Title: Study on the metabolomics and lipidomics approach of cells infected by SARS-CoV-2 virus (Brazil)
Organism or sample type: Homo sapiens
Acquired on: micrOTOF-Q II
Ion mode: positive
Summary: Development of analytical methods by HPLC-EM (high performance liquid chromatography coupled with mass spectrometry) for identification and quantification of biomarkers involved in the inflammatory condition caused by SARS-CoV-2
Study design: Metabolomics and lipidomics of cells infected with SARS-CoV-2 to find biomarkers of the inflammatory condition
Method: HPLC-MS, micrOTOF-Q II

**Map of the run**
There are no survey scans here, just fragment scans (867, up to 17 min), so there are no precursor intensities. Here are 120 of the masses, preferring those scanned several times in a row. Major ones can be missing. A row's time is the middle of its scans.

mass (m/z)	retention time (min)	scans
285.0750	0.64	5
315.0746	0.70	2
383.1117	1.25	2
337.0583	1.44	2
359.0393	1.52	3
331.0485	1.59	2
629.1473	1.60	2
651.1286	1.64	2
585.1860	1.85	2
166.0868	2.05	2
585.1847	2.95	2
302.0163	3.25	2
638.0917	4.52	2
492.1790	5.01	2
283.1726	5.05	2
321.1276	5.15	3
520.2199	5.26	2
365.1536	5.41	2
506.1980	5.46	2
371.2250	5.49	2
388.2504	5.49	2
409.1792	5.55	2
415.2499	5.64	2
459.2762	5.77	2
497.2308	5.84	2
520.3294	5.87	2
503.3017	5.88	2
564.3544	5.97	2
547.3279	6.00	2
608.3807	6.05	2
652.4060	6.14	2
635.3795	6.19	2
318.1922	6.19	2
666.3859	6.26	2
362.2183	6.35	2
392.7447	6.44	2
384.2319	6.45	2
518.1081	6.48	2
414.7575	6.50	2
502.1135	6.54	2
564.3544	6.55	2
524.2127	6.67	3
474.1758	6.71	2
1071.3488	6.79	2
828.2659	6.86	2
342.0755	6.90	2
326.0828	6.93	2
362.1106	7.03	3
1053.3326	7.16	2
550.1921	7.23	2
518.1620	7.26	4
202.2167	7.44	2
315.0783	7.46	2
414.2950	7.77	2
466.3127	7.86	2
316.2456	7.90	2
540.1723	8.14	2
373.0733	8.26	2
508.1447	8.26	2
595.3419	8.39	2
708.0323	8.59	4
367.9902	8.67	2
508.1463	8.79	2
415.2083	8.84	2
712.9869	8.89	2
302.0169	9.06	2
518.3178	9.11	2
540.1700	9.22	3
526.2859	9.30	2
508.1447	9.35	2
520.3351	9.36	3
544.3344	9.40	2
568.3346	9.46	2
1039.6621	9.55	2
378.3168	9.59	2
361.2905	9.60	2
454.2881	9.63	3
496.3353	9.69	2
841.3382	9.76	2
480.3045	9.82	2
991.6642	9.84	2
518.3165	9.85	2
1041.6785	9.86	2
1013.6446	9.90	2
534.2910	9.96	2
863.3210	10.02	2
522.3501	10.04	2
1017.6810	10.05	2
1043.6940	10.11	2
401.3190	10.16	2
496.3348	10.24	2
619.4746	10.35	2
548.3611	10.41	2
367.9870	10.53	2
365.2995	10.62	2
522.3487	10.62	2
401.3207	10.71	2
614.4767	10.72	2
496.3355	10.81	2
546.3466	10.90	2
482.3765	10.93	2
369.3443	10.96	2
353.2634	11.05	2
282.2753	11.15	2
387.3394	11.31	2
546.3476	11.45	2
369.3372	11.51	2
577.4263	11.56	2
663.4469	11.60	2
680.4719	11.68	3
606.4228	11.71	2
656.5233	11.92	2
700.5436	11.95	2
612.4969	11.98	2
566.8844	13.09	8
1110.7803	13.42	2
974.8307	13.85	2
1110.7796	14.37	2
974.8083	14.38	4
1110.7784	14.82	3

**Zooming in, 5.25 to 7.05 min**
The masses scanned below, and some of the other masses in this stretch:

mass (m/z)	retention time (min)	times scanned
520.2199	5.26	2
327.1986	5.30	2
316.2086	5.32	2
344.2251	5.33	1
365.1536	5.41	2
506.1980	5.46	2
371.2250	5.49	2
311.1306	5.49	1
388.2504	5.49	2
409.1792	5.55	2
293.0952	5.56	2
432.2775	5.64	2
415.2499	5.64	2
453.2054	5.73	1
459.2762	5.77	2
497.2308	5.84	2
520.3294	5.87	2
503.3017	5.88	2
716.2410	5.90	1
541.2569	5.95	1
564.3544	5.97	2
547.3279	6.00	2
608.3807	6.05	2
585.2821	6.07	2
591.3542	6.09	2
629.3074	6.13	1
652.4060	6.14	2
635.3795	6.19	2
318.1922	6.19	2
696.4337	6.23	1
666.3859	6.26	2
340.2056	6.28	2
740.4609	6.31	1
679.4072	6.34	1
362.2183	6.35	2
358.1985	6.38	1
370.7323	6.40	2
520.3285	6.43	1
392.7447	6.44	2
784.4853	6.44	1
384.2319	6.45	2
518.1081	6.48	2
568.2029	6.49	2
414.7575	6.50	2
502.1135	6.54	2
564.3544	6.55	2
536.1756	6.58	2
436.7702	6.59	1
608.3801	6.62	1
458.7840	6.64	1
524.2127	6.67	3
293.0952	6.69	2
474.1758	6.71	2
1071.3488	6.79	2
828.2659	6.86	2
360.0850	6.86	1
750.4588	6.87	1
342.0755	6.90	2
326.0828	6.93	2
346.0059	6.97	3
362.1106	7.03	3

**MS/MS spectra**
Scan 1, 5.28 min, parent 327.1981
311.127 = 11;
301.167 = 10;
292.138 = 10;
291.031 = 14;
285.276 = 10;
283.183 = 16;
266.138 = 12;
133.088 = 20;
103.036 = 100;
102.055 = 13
Ion formula C14H31O8+; adduct and structure open. This scan alone may not settle the call. Much of the strong signal is not assigned to this ion.

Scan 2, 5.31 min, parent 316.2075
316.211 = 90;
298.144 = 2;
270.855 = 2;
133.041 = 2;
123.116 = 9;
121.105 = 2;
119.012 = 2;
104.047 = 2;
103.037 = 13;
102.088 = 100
Ion formula probably C16H30NO5+. This scan alone may not settle the call.

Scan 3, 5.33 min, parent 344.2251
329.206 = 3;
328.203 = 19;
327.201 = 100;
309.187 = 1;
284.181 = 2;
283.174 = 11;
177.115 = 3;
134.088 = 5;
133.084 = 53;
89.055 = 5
[M+NH4]+ of C14H30O8: heptaethylene glycol, OCCOCCOCCOCCOCCOCCOCCO. Likely class: Organooxygen compounds.
Structure candidates for C14H30O8 [M+NH4]+, most likely first:
heptaethylene glycol, OCCOCCOCCOCCOCCOCCOCCO 97%
something else 3%
Annotated peaks:
m/z 327.201 C14H31O8+ (loss of NH3)
m/z 283.174 C12H27O7+ (piece *OCCOCCOCCOCCOCCOCCO)
m/z 133.084 C6H13O3+ (piece *CCOCCOCCO)

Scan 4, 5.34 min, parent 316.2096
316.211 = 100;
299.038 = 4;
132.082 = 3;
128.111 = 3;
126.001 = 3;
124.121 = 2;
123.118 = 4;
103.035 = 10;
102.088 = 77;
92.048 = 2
Ion formula C16H30NO5+; adduct and structure open. This scan alone may not settle the call.

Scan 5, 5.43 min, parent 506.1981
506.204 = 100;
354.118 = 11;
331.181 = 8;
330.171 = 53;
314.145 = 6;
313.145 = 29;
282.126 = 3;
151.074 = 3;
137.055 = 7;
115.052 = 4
C25H32NO10+; most likely C25H31NO10 as [M+H]+. No structure assigned.
Annotated peaks:
m/z 506.204 precursor
m/z 354.118 C16H20NO8+ (loss of C9H12O2)
m/z 330.171 C19H24NO4+ (loss of C6H8O6)
m/z 313.145 C22H19NO+•
m/z 151.074 C9H11O2+

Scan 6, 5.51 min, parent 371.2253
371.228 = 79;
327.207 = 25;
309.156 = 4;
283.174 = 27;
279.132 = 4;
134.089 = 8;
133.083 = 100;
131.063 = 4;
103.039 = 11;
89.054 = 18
Ion formula probably C16H35O9+. Much of the strong signal is not assigned to this ion.

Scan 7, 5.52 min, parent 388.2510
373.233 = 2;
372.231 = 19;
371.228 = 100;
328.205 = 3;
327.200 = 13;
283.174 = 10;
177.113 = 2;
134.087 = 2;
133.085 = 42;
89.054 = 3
[M+NH4]+ of C16H34O9, probably Octaethylene glycol, OCCOCCOCCOCCOCCOCCOCCOCCO. Likely class: Organooxygen compounds.
Structure candidates for C16H34O9 [M+NH4]+, most likely first:
Octaethylene glycol, OCCOCCOCCOCCOCCOCCOCCOCCO 88%
something else 12%
Annotated peaks:
m/z 371.228 C16H35O9+ (loss of NH3)
m/z 327.200 C14H31O8+ (piece *OCCOCCOCCOCCOCCOCCOCCO)
m/z 283.174 C12H27O7+ (piece *OCCOCCOCCOCCOCCOCCO)
m/z 133.085 C6H13O3+ (piece *CCOCCOCCO)

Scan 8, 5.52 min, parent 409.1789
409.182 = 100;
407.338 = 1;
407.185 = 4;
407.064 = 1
Appears at about the same time as scan 7, and together they fit one molecule, C16H34O9, as [M+NH4]+ there and [M+K]+ here. The ion is then C16H34KO9+.

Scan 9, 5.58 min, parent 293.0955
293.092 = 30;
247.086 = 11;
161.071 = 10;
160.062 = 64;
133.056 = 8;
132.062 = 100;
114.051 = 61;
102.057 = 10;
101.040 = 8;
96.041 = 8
Ion formula C10H17N2O8+; adduct and structure open. This scan alone may not settle the call.

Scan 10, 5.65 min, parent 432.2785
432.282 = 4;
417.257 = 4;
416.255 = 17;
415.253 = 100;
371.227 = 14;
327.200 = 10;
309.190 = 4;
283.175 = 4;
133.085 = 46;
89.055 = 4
[M+NH4]+ of C18H38O10, probably Nonaethylene glycol, OCCOCCOCCOCCOCCOCCOCCOCCOCCO. Likely class: Organooxygen compounds.
Structure candidates for C18H38O10 [M+NH4]+, most likely first:
Nonaethylene glycol, OCCOCCOCCOCCOCCOCCOCCOCCOCCO 86%
something else 14%
Annotated peaks:
m/z 432.282 precursor
m/z 415.253 C18H39O10+ (loss of NH3)
m/z 371.227 C16H35O9+ (piece *OCCOCCOCCOCCOCCOCCOCCOCCO)
m/z 327.200 C14H31O8+ (piece *OCCOCCOCCOCCOCCOCCOCCO)
m/z 283.175 C12H27O7+ (piece *OCCOCCOCCOCCOCCOCCO)
m/z 133.085 C6H13O3+ (piece *CCOCCOCCO)

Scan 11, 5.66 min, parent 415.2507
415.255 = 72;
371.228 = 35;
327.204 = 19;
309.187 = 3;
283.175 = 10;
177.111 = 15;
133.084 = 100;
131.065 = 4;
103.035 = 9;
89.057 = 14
Appears at about the same time as scan 10, and together they fit one molecule, C18H38O10, as [M+NH4]+ there and [M+H]+ here. [M+H]+ of C18H38O10, probably Nonaethylene glycol, OCCOCCOCCOCCOCCOCCOCCOCCOCCO. This scan alone may not settle the call.
Structure candidates for C18H38O10 [M+H]+, most likely first:
Nonaethylene glycol, OCCOCCOCCOCCOCCOCCOCCOCCOCCO 77%
something else 23%
Annotated peaks:
m/z 415.255 precursor
m/z 371.228 C16H35O9+ (loss of C2H4O)
m/z 283.175 C12H27O7+ (piece *OCCOCCOCCOCCOCCOCCO)
m/z 177.111 C8H17O4+ (piece *CCOCCOCCOCCO)
m/z 133.084 C6H13O3+ (piece *CCOCCOCCO)

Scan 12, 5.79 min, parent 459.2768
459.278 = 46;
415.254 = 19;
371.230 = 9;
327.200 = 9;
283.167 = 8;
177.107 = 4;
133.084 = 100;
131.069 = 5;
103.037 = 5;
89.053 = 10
[M+H]+ of C20H42O11, probably decaethylene glycol, OCCOCCOCCOCCOCCOCCOCCOCCOCCOCCO. Likely class: Organooxygen compounds.
Structure candidates for C20H42O11 [M+H]+, most likely first:
decaethylene glycol, OCCOCCOCCOCCOCCOCCOCCOCCOCCOCCO 81%
something else 19%
Annotated peaks:
m/z 459.278 precursor
m/z 415.254 C18H39O10+ (loss of C2H4O)
m/z 327.200 C14H31O8+ (piece *OCCOCCOCCOCCOCCOCCOCCO)
m/z 133.084 C6H13O3+ (piece *CCOCCOCCO)
m/z 131.069 C6H11O3+

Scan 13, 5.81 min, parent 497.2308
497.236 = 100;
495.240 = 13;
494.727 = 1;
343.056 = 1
Elutes with scan 12, and the two masses fit one molecule, C20H42O11, as [M+H]+ there and [M+K]+ here. So this ion is probably C20H42KO11+.

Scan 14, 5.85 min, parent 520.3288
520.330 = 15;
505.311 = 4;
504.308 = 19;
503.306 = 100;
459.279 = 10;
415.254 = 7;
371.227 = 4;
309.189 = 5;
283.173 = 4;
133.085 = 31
[M+NH4]+ of C22H46O12, probably undecaethylene glycol, OCCOCCOCCOCCOCCOCCOCCOCCOCCOCCOCCO. Likely class: Organooxygen compounds.
Structure candidates for C22H46O12 [M+NH4]+, most likely first:
undecaethylene glycol, OCCOCCOCCOCCOCCOCCOCCOCCOCCOCCOCCO 84%
something else 16%
Annotated peaks:
m/z 520.330 precursor
m/z 503.306 C22H47O12+ (loss of NH3)
m/z 459.279 C20H43O11+ (piece *OCCOCCOCCOCCOCCOCCOCCOCCOCCOCCO)
m/z 371.227 C16H35O9+ (piece *OCCOCCOCCOCCOCCOCCOCCOCCO)
m/z 283.173 C12H27O7+ (piece *OCCOCCOCCOCCOCCOCCO)
m/z 133.085 C6H13O3+ (piece *CCOCCOCCO)

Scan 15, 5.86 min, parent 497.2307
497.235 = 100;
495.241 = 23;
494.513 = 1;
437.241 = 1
Comes out with scan 12, and together they fit one molecule, C20H42O11, as [M+H]+ there and [M+K]+ here. That would make the ion C20H42KO11+.

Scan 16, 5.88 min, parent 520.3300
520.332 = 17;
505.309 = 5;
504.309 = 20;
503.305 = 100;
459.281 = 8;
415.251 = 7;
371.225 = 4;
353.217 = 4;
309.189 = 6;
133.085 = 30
[M+NH4]+ of C22H46O12, probably undecaethylene glycol, OCCOCCOCCOCCOCCOCCOCCOCCOCCOCCOCCO. Likely class: Organooxygen compounds.
Structure candidates for C22H46O12 [M+NH4]+, most likely first:
undecaethylene glycol, OCCOCCOCCOCCOCCOCCOCCOCCOCCOCCOCCO 85%
something else 15%
Annotated peaks:
m/z 520.332 precursor
m/z 503.305 C22H47O12+ (loss of NH3)
m/z 459.281 C20H43O11+ (piece *OCCOCCOCCOCCOCCOCCOCCOCCOCCOCCO)
m/z 415.251 C18H39O10+ (piece *OCCOCCOCCOCCOCCOCCOCCOCCOCCO)
m/z 133.085 C6H13O3+ (piece *CCOCCOCCO)

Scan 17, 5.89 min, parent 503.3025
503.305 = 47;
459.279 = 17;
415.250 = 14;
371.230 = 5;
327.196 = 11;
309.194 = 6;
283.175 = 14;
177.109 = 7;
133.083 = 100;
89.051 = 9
Elutes with scan 14, and the two masses fit one molecule, C22H46O12, as [M+NH4]+ there and [M+H]+ here. So this ion is probably C22H47O12+.

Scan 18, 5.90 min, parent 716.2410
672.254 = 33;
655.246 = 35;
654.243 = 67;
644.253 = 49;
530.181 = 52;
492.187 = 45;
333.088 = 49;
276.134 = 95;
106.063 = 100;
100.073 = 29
Mass differences fit CO2 to 672.254.

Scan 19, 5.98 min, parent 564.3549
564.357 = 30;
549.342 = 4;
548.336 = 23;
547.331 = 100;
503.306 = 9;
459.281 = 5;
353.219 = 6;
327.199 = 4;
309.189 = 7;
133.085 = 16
[M+NH4]+ of C24H50O13, probably dodecaethylene glycol, OCCOCCOCCOCCOCCOCCOCCOCCOCCOCCOCCOCCO. Likely class: Organooxygen compounds.
Structure candidates for C24H50O13 [M+NH4]+, most likely first:
dodecaethylene glycol, OCCOCCOCCOCCOCCOCCOCCOCCOCCOCCOCCOCCO 81%
something else 19%
Annotated peaks:
m/z 564.357 precursor
m/z 547.331 C24H51O13+ (loss of NH3)
m/z 503.306 C22H47O12+ (piece *OCCOCCOCCOCCOCCOCCOCCOCCOCCOCCOCCO)
m/z 309.189 C14H29O7+ (piece *CCOCCOCCOCCOCCOCCOCCO)
m/z 133.085 C6H13O3+ (piece *CCOCCOCCO)

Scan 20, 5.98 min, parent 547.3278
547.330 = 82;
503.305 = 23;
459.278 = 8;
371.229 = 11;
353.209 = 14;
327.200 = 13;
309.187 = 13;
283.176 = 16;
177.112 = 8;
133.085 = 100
Appears at about the same time as scan 19, and the two masses fit one molecule, C24H50O13, as [M+NH4]+ there and [M+H]+ here. [M+H]+ of C24H50O13, probably dodecaethylene glycol, OCCOCCOCCOCCOCCOCCOCCOCCOCCOCCOCCOCCO. Likely class: Organooxygen compounds.
Structure candidates for C24H50O13 [M+H]+, most likely first:
dodecaethylene glycol, OCCOCCOCCOCCOCCOCCOCCOCCOCCOCCOCCOCCO 79%
something else 21%
Annotated peaks:
m/z 547.330 precursor
m/z 503.305 C22H47O12+ (loss of C2H4O)
m/z 459.278 C20H43O11+ (piece *OCCOCCOCCOCCOCCOCCOCCOCCOCCOCCO)
m/z 327.200 C14H31O8+ (piece *OCCOCCOCCOCCOCCOCCOCCO)
m/z 309.187 C14H29O7+ (piece *CCOCCOCCOCCOCCOCCOCCO)
m/z 177.112 C8H17O4+ (piece *CCOCCOCCOCCO)
m/z 133.085 C6H13O3+ (piece *CCOCCOCCO)

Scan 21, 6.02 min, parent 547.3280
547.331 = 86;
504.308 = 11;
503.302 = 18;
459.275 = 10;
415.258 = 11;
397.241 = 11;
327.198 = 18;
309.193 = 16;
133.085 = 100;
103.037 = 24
Appears at about the same time as scan 19, and the two masses fit one molecule, C24H50O13, as [M+NH4]+ there and [M+H]+ here. [M+H]+ of C24H50O13, probably dodecaethylene glycol, OCCOCCOCCOCCOCCOCCOCCOCCOCCOCCOCCOCCO. Likely class: Organooxygen compounds. This scan alone may not settle the call.
Structure candidates for C24H50O13 [M+H]+, most likely first:
dodecaethylene glycol, OCCOCCOCCOCCOCCOCCOCCOCCOCCOCCOCCOCCO 70%
something else 30%
Annotated peaks:
m/z 547.331 precursor
m/z 503.302 C22H47O12+ (loss of C2H4O)
m/z 459.275 C20H43O11+ (piece *OCCOCCOCCOCCOCCOCCOCCOCCOCCOCCO)
m/z 397.241 C18H37O9+ (piece *CCOCCOCCOCCOCCOCCOCCOCCOCCO)
m/z 327.198 C14H31O8+ (piece *OCCOCCOCCOCCOCCOCCOCCO)
m/z 133.085 C6H13O3+ (piece *CCOCCOCCO)

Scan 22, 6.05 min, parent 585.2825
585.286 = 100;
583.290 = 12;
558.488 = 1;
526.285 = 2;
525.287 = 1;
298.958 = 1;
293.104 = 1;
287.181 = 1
Ion formula probably C24H50KO13+. This ion alone may not settle the call.

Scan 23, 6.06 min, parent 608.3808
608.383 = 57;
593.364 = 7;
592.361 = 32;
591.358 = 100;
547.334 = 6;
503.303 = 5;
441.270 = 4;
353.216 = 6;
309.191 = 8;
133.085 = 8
[M+NH4]+ of C26H54O14, probably HO-PEG13-OH, OCCOCCOCCOCCOCCOCCOCCOCCOCCOCCOCCOCCOCCO.
Structure candidates for C26H54O14 [M+NH4]+, most likely first:
HO-PEG13-OH, OCCOCCOCCOCCOCCOCCOCCOCCOCCOCCOCCOCCOCCO 75%
something else 25%
Annotated peaks:
m/z 608.383 precursor
m/z 591.358 C26H55O14+ (loss of NH3)
m/z 547.334 C24H51O13+ (piece *OCCOCCOCCOCCOCCOCCOCCOCCOCCOCCOCCOCCO)
m/z 503.303 C22H47O12+ (piece *OCCOCCOCCOCCOCCOCCOCCOCCOCCOCCOCCO)
m/z 133.085 C6H13O3+ (piece *CCOCCOCCO)

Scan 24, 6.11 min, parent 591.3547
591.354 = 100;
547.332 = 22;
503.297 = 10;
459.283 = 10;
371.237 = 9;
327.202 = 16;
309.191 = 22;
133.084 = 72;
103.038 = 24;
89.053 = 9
Appears at about the same time as scan 23, and together they fit one molecule, C26H54O14, as [M+NH4]+ there and [M+H]+ here. [M+H]+ of C26H54O14; probably HO-PEG13-OH, OCCOCCOCCOCCOCCOCCOCCOCCOCCOCCOCCOCCOCCO or a near isomer. Likely class: Organooxygen compounds.
Structure candidates for C26H54O14 [M+H]+, most likely first:
HO-PEG13-OH, OCCOCCOCCOCCOCCOCCOCCOCCOCCOCCOCCOCCOCCO 43%
something else 57%
Annotated peaks:
m/z 591.354 precursor
m/z 547.332 C24H51O13+ (loss of C2H4O)
m/z 327.202 C14H31O8+
m/z 309.191 C14H29O7+
m/z 133.084 C6H13O3+
m/z 103.038 C4H7O3+

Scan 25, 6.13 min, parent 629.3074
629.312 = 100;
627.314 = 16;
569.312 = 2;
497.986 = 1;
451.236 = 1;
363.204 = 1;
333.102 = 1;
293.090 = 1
Elutes with scan 23, and the two masses fit one molecule, C26H54O14, as [M+NH4]+ there and [M+K]+ here. That would make the ion C26H54KO14+.

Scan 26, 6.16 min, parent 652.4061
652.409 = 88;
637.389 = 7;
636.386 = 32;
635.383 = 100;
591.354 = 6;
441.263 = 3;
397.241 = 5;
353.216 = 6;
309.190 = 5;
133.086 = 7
[M+NH4]+ of C28H58O15, probably HO-PEG14-OH, OCCOCCOCCOCCOCCOCCOCCOCCOCCOCCOCCOCCOCCOCCO. Likely class: Organooxygen compounds.
Structure candidates for C28H58O15 [M+NH4]+, most likely first:
HO-PEG14-OH, OCCOCCOCCOCCOCCOCCOCCOCCOCCOCCOCCOCCOCCOCCO 78%
something else 22%
Annotated peaks:
m/z 652.409 precursor
m/z 635.383 C28H59O15+ (loss of NH3)
m/z 591.354 C26H55O14+ (piece *OCCOCCOCCOCCOCCOCCOCCOCCOCCOCCOCCOCCOCCO)
m/z 353.216 C16H33O8+ (piece *CCOCCOCCOCCOCCOCCOCCOCCO)
m/z 309.190 C14H29O7+ (piece *CCOCCOCCOCCOCCOCCOCCO)
m/z 133.086 C6H13O3+ (piece *CCOCCOCCO)

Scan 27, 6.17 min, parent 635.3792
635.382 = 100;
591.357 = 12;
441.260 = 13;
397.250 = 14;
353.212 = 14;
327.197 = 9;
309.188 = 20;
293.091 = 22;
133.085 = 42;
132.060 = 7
Elutes with scan 26, and the two masses fit one molecule, C28H58O15, as [M+NH4]+ there and [M+H]+ here. [M+H]+ of C28H58O15, probably HO-PEG14-OH, OCCOCCOCCOCCOCCOCCOCCOCCOCCOCCOCCOCCOCCOCCO. Likely class: Organooxygen compounds.
Structure candidates for C28H58O15 [M+H]+, most likely first:
HO-PEG14-OH, OCCOCCOCCOCCOCCOCCOCCOCCOCCOCCOCCOCCOCCOCCO 83%
something else 17%
Annotated peaks:
m/z 635.382 precursor
m/z 591.357 C26H55O14+ (loss of C2H4O)
m/z 353.212 C16H33O8+ (piece *CCOCCOCCOCCOCCOCCOCCOCCO)
m/z 309.188 C14H29O7+ (piece *CCOCCOCCOCCOCCOCCOCCO)
m/z 133.085 C6H13O3+ (piece *CCOCCOCCO)

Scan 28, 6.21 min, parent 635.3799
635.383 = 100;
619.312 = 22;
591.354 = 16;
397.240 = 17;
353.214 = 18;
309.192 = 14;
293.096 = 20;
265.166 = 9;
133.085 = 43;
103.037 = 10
Comes out with scan 26, and together they fit one molecule, C28H58O15, as [M+NH4]+ there and [M+H]+ here. [M+H]+ of C28H58O15, probably HO-PEG14-OH, OCCOCCOCCOCCOCCOCCOCCOCCOCCOCCOCCOCCOCCOCCO. This scan alone may not settle the call.
Structure candidates for C28H58O15 [M+H]+, most likely first:
HO-PEG14-OH, OCCOCCOCCOCCOCCOCCOCCOCCOCCOCCOCCOCCOCCOCCO 77%
something else 23%
Annotated peaks:
m/z 635.383 precursor
m/z 591.354 C26H55O14+ (loss of C2H4O)
m/z 397.240 C18H37O9+ (piece *CCOCCOCCOCCOCCOCCOCCOCCOCCO)
m/z 353.214 C16H33O8+ (piece *CCOCCOCCOCCOCCOCCOCCOCCO)
m/z 133.085 C6H13O3+ (piece *CCOCCOCCO)
m/z 103.037 C4H7O3+

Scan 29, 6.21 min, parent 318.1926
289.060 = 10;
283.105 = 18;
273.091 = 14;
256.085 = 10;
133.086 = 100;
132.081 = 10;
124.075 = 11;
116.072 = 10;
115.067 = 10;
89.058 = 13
By mass alone: 132.081 C9H10N+.

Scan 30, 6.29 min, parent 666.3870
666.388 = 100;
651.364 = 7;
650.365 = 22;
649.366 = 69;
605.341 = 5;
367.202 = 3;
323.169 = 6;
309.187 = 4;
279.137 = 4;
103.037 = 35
Ion formula probably C28H60NO16+.

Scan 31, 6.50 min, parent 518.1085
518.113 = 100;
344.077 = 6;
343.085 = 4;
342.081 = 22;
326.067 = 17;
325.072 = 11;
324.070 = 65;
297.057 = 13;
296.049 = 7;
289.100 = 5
[M+H]+ of C24H21ClFN3O7; a weak lead is 1-hydroxymidazolam beta-glucuronide, O=C(O)C1OC(OCc2ncc3n2-c2ccc(Cl)cc2C(c2ccccc2F)=NC3)C(O)C(O)C1O or something close to it. Likely class: Benzodiazepines.
Annotated peaks:
m/z 518.113 precursor
m/z 342.081 C18H14ClFN3O+ (loss of C6H8O6)
m/z 324.070 C18H12ClFN3+ (loss of C6H10O7)
m/z 297.057 C17H11ClFN2+
m/z 296.049 C11H10N3O7+

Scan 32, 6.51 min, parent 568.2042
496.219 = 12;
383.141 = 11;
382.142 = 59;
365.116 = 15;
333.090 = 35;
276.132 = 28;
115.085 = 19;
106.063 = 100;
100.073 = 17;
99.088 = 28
By mass alone: 115.085 C5H11N2O+.

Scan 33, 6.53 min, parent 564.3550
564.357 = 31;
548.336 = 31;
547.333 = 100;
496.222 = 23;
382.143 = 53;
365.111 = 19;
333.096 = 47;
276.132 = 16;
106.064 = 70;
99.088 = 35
Ion formula probably C24H54NO13+. This scan alone may not settle the call.

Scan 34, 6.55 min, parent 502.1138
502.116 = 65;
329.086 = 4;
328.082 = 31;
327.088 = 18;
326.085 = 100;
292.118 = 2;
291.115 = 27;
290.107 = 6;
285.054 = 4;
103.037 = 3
Tentatively Cc1n2c(c[n+]1C1OC(C(=O)[O-])C(O)C(O)C1O)CN=C(c1ccccc1F)c1cc(Cl)ccc1-2 (C24H21ClFN3O6, [M+H]+). Likely class: Benzodiazepines.
Structure candidates for C24H21ClFN3O6 [M+H]+, most likely first:
Cc1n2c(c[n+]1C1OC(C(=O)[O-])C(O)C(O)C1O)CN=C(c1ccccc1F)c1cc(Cl)ccc1-2 68%
something else 32%
Annotated peaks:
m/z 502.116 precursor
m/z 326.085 C18H14ClFN3+ (loss of C6H8O6)

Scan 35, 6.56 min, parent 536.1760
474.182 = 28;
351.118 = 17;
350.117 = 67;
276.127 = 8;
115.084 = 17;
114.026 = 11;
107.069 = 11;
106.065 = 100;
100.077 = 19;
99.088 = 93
[M+H]+ of C23H29N5O8S; a weak lead is CCN(CCNC(=O)NC(C(=O)NC1C(=O)N2C1SC(C)(C)C2C(=O)O)c1ccccc1)C(=O)C(=O)O or something close to it.
Annotated peaks:
m/z 106.065 C7H8N+

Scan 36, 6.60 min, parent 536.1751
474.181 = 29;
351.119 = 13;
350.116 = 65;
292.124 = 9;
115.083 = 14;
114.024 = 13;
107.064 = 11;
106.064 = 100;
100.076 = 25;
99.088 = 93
C23H30N5O8S+; most likely C23H29N5O8S as [M+H]+. No structure assigned.
Structure candidates for C23H29N5O8S [M+H]+, most likely first:
CCN(CCNC(=O)NC(C(=O)NC1C(=O)N2C1SC(C)(C)C2C(=O)O)c1ccccc1)C(=O)C(=O)O 55%
CCN1CCN(C(=O)NC(C(=O)NC(C(=O)O)C2NC(C(=O)O)C(C)(C)S2)c2ccccc2)C(=O)C1=O 19%
something else 26%
Annotated peaks:
m/z 474.181 C22H28N5O5S+ (loss of CH2O3)
m/z 350.116 C16H20N3O4S+ (loss of C7H10N2O4)
m/z 292.124 C9H18N5O6+
m/z 107.064 C3H11N2S+
m/z 106.064 C7H8N+
m/z 100.076 C5H10NO+

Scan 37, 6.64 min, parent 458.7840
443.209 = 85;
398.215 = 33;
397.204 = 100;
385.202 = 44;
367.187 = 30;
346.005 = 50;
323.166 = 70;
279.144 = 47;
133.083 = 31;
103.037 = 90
No confident match or formula.

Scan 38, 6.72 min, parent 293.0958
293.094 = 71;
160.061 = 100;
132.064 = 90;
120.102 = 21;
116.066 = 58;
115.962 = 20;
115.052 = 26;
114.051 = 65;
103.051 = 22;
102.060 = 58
Tentatively EDTA, O=C(O)CN(CCN(CC(=O)O)CC(=O)O)CC(=O)O (C10H16N2O8, [M+H]+).

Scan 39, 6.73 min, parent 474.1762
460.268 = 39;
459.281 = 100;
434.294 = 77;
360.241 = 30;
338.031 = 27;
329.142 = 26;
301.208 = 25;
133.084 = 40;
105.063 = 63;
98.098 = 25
Ion formula probably C22H28N5O5S+. This ion alone may not settle the call. Much of the strong signal is not assigned to this ion.

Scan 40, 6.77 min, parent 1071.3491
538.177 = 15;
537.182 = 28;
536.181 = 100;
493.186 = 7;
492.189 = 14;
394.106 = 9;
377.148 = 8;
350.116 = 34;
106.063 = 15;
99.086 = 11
Ion formula probably C46H59N10O16S2+. Much of the strong signal is not assigned to this ion.

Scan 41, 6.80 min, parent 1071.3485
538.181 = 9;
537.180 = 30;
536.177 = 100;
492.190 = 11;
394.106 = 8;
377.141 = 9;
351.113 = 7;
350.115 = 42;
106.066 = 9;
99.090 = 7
Ion formula probably C46H59N10O16S2+. Much of the strong signal is not assigned to this ion.

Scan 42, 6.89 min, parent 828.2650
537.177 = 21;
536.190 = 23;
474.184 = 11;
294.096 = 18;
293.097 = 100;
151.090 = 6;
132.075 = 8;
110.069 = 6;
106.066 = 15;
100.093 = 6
Ion formula probably C40H46NO18+.
Annotated peaks:
m/z 536.190 C29H30NO9+
m/z 474.184 C25H30O9+•
m/z 294.096 C14H16NO6+
m/z 293.097 C22H13O+

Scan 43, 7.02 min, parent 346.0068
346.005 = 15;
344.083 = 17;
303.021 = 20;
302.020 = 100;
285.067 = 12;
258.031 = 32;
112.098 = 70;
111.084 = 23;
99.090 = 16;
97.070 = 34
Mass differences fit CO2 to 302.020.

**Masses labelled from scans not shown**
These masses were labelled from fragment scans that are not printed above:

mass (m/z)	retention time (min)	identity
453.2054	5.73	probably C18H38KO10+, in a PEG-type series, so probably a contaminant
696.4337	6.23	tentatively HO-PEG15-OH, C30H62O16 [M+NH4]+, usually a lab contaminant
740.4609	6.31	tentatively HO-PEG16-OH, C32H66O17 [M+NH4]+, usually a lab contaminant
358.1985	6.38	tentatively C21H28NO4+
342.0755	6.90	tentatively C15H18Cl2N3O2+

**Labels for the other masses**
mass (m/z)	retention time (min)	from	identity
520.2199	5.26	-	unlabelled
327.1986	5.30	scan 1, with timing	probably [M+H]+ of the molecule that gives 344.2251 (heptaethylene glycol), usually a lab contaminant
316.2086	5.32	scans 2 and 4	tentatively C16H30NO5+
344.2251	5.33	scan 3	heptaethylene glycol, C14H30O8 [M+NH4]+, usually a lab contaminant
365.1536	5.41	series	likely a PEG-type polymer or detergent, one of a series with steps of C2H4O
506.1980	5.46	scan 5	probably C25H31NO10 [M+H]+
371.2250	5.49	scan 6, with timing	probably [M+H]+ of the molecule that gives 388.2504 (likely Octaethylene glycol), usually a lab contaminant
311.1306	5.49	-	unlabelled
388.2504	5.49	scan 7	likely Octaethylene glycol, C16H34O9 [M+NH4]+, usually a lab contaminant
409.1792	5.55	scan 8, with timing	probably [M+K]+ of the molecule that gives 388.2504 (likely Octaethylene glycol), usually a lab contaminant
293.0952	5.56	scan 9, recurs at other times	probably C10H17N2O8+ (perhaps background, or a peak's tail)
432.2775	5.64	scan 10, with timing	probably [M+NH4]+ of the molecule that gives 415.2499 (likely Nonaethylene glycol), usually a lab contaminant
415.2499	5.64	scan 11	likely Nonaethylene glycol, C18H38O10 [M+H]+, usually a lab contaminant
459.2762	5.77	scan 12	likely decaethylene glycol, C20H42O11 [M+H]+, usually a lab contaminant
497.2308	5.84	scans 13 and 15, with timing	probably [M+K]+ of the molecule that gives 459.2762 (likely decaethylene glycol), usually a lab contaminant
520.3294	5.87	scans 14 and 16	likely undecaethylene glycol, C22H46O12 [M+NH4]+, usually a lab contaminant
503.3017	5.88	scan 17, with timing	probably [M+H]+ of the molecule that gives 520.3294 (likely undecaethylene glycol), usually a lab contaminant
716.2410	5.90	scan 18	unlabelled
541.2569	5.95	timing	probably [M+K]+ of the molecule that gives 520.3294 (likely undecaethylene glycol), usually a lab contaminant
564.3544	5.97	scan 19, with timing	probably [M+NH4]+ of the molecule that gives 547.3279 (likely dodecaethylene glycol), usually a lab contaminant
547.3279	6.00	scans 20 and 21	likely dodecaethylene glycol, C24H50O13 [M+H]+, usually a lab contaminant
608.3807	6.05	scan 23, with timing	probably [M+NH4]+ of the molecule that gives 591.3542 (likely HO-PEG13-OH or an isomer), usually a lab contaminant
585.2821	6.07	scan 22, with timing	probably [M+K]+ of the molecule that gives 547.3279 (likely dodecaethylene glycol), usually a lab contaminant
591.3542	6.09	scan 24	likely HO-PEG13-OH or an isomer, C26H54O14 [M+H]+, usually a lab contaminant
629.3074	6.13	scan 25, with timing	probably [M+K]+ of the molecule that gives 591.3542 (likely HO-PEG13-OH or an isomer), usually a lab contaminant
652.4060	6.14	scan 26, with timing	probably [M+NH4]+ of the molecule that gives 635.3795 (likely HO-PEG14-OH), usually a lab contaminant
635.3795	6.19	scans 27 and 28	likely HO-PEG14-OH, C28H58O15 [M+H]+, usually a lab contaminant
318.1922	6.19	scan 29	unlabelled
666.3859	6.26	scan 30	tentatively C28H60NO16+
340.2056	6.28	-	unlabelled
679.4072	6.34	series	likely a PEG-type polymer or detergent, one of a series with steps of C2H4O
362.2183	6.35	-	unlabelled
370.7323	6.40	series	likely a PEG-type polymer or detergent, one of a series with steps of C2H4O
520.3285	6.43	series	likely a PEG-type polymer or detergent, one of a series with steps of C2H4O
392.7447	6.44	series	likely a PEG-type polymer or detergent, one of a series with steps of C2H4O
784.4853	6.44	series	likely a PEG-type polymer or detergent, one of a series with steps of C2H4O
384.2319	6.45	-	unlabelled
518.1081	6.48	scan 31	tentatively 1-hydroxymidazolam beta-glucuronide or an isomer, C24H21ClFN3O7 [M+H]+
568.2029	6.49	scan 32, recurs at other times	unlabelled (perhaps background, or a peak's tail)
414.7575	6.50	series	likely a PEG-type polymer or detergent, one of a series with steps of C2H4O
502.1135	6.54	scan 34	tentatively Cc1n2c(c[n+]1C1OC(C(=O)[O-])C(O)C(O)C1O)CN=C(c1ccccc1F)c1cc(Cl)ccc1-2, C24H21ClFN3O6 [M+H]+
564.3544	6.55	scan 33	tentatively C24H54NO13+, in a PEG-type series, so probably a contaminant
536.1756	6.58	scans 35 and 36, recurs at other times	tentatively CCN(CCNC(=O)NC(C(=O)NC1C(=O)N2C1SC(C)(C)C2C(=O)O)c1ccccc1)C(=O)C(=O)O or an isomer, C23H29N5O8S [M+H]+ (perhaps background, or a peak's tail)
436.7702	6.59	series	likely a PEG-type polymer or detergent, one of a series with steps of C2H4O
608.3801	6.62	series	likely a PEG-type polymer or detergent, one of a series with steps of C2H4O
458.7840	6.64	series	likely a PEG-type polymer or detergent, one of a series with steps of C2H4O
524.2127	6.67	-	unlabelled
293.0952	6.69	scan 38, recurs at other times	tentatively EDTA, C10H16N2O8 [M+H]+, usually a lab contaminant (perhaps background, or a peak's tail)
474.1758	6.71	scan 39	tentatively C22H28N5O5S+ (the spectrum may be mixed)
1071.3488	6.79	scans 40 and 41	tentatively C46H59N10O16S2+ (the spectrum may be mixed)
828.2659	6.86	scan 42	tentatively C40H46NO18+
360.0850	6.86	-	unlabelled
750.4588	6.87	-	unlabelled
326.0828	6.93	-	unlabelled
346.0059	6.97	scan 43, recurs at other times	unlabelled (perhaps background, or a peak's tail)
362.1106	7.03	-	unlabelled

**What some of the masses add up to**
- At 5.33 min, 2 masses probably come from one molecule, heptaethylene glycol (C14H30O8), usually a lab contaminant: 344.2251 [M+NH4]+ and 327.1986 [M+H]+.
- At 5.49 min, 3 masses probably come from one molecule, likely Octaethylene glycol (C16H34O9), usually a lab contaminant: 388.2504 [M+NH4]+, 371.2250 [M+H]+ and 409.1792 [M+K]+.
- At 5.64 min, 2 masses probably come from one molecule, likely Nonaethylene glycol (C18H38O10), usually a lab contaminant: 415.2499 [M+H]+ and 432.2775 [M+NH4]+.
- At 5.77 min, 2 masses probably come from one molecule, likely decaethylene glycol (C20H42O11), usually a lab contaminant: 459.2762 [M+H]+ and 497.2308 [M+K]+.
- At 5.87 min, 3 masses probably come from one molecule, likely undecaethylene glycol (C22H46O12), usually a lab contaminant: 520.3294 [M+NH4]+, 503.3017 [M+H]+ and 541.2569 [M+K]+.
- At 6.00 min, 3 masses probably come from one molecule, likely dodecaethylene glycol (C24H50O13), usually a lab contaminant: 547.3279 [M+H]+, 564.3544 [M+NH4]+ and 585.2821 [M+K]+.
- At 6.09 min, 3 masses probably come from one molecule, likely HO-PEG13-OH or an isomer (C26H54O14), usually a lab contaminant: 591.3542 [M+H]+, 608.3807 [M+NH4]+ and 629.3074 [M+K]+.
- At 6.19 min, 2 masses probably come from one molecule, likely HO-PEG14-OH (C28H58O15), usually a lab contaminant: 635.3795 [M+H]+ and 652.4060 [M+NH4]+.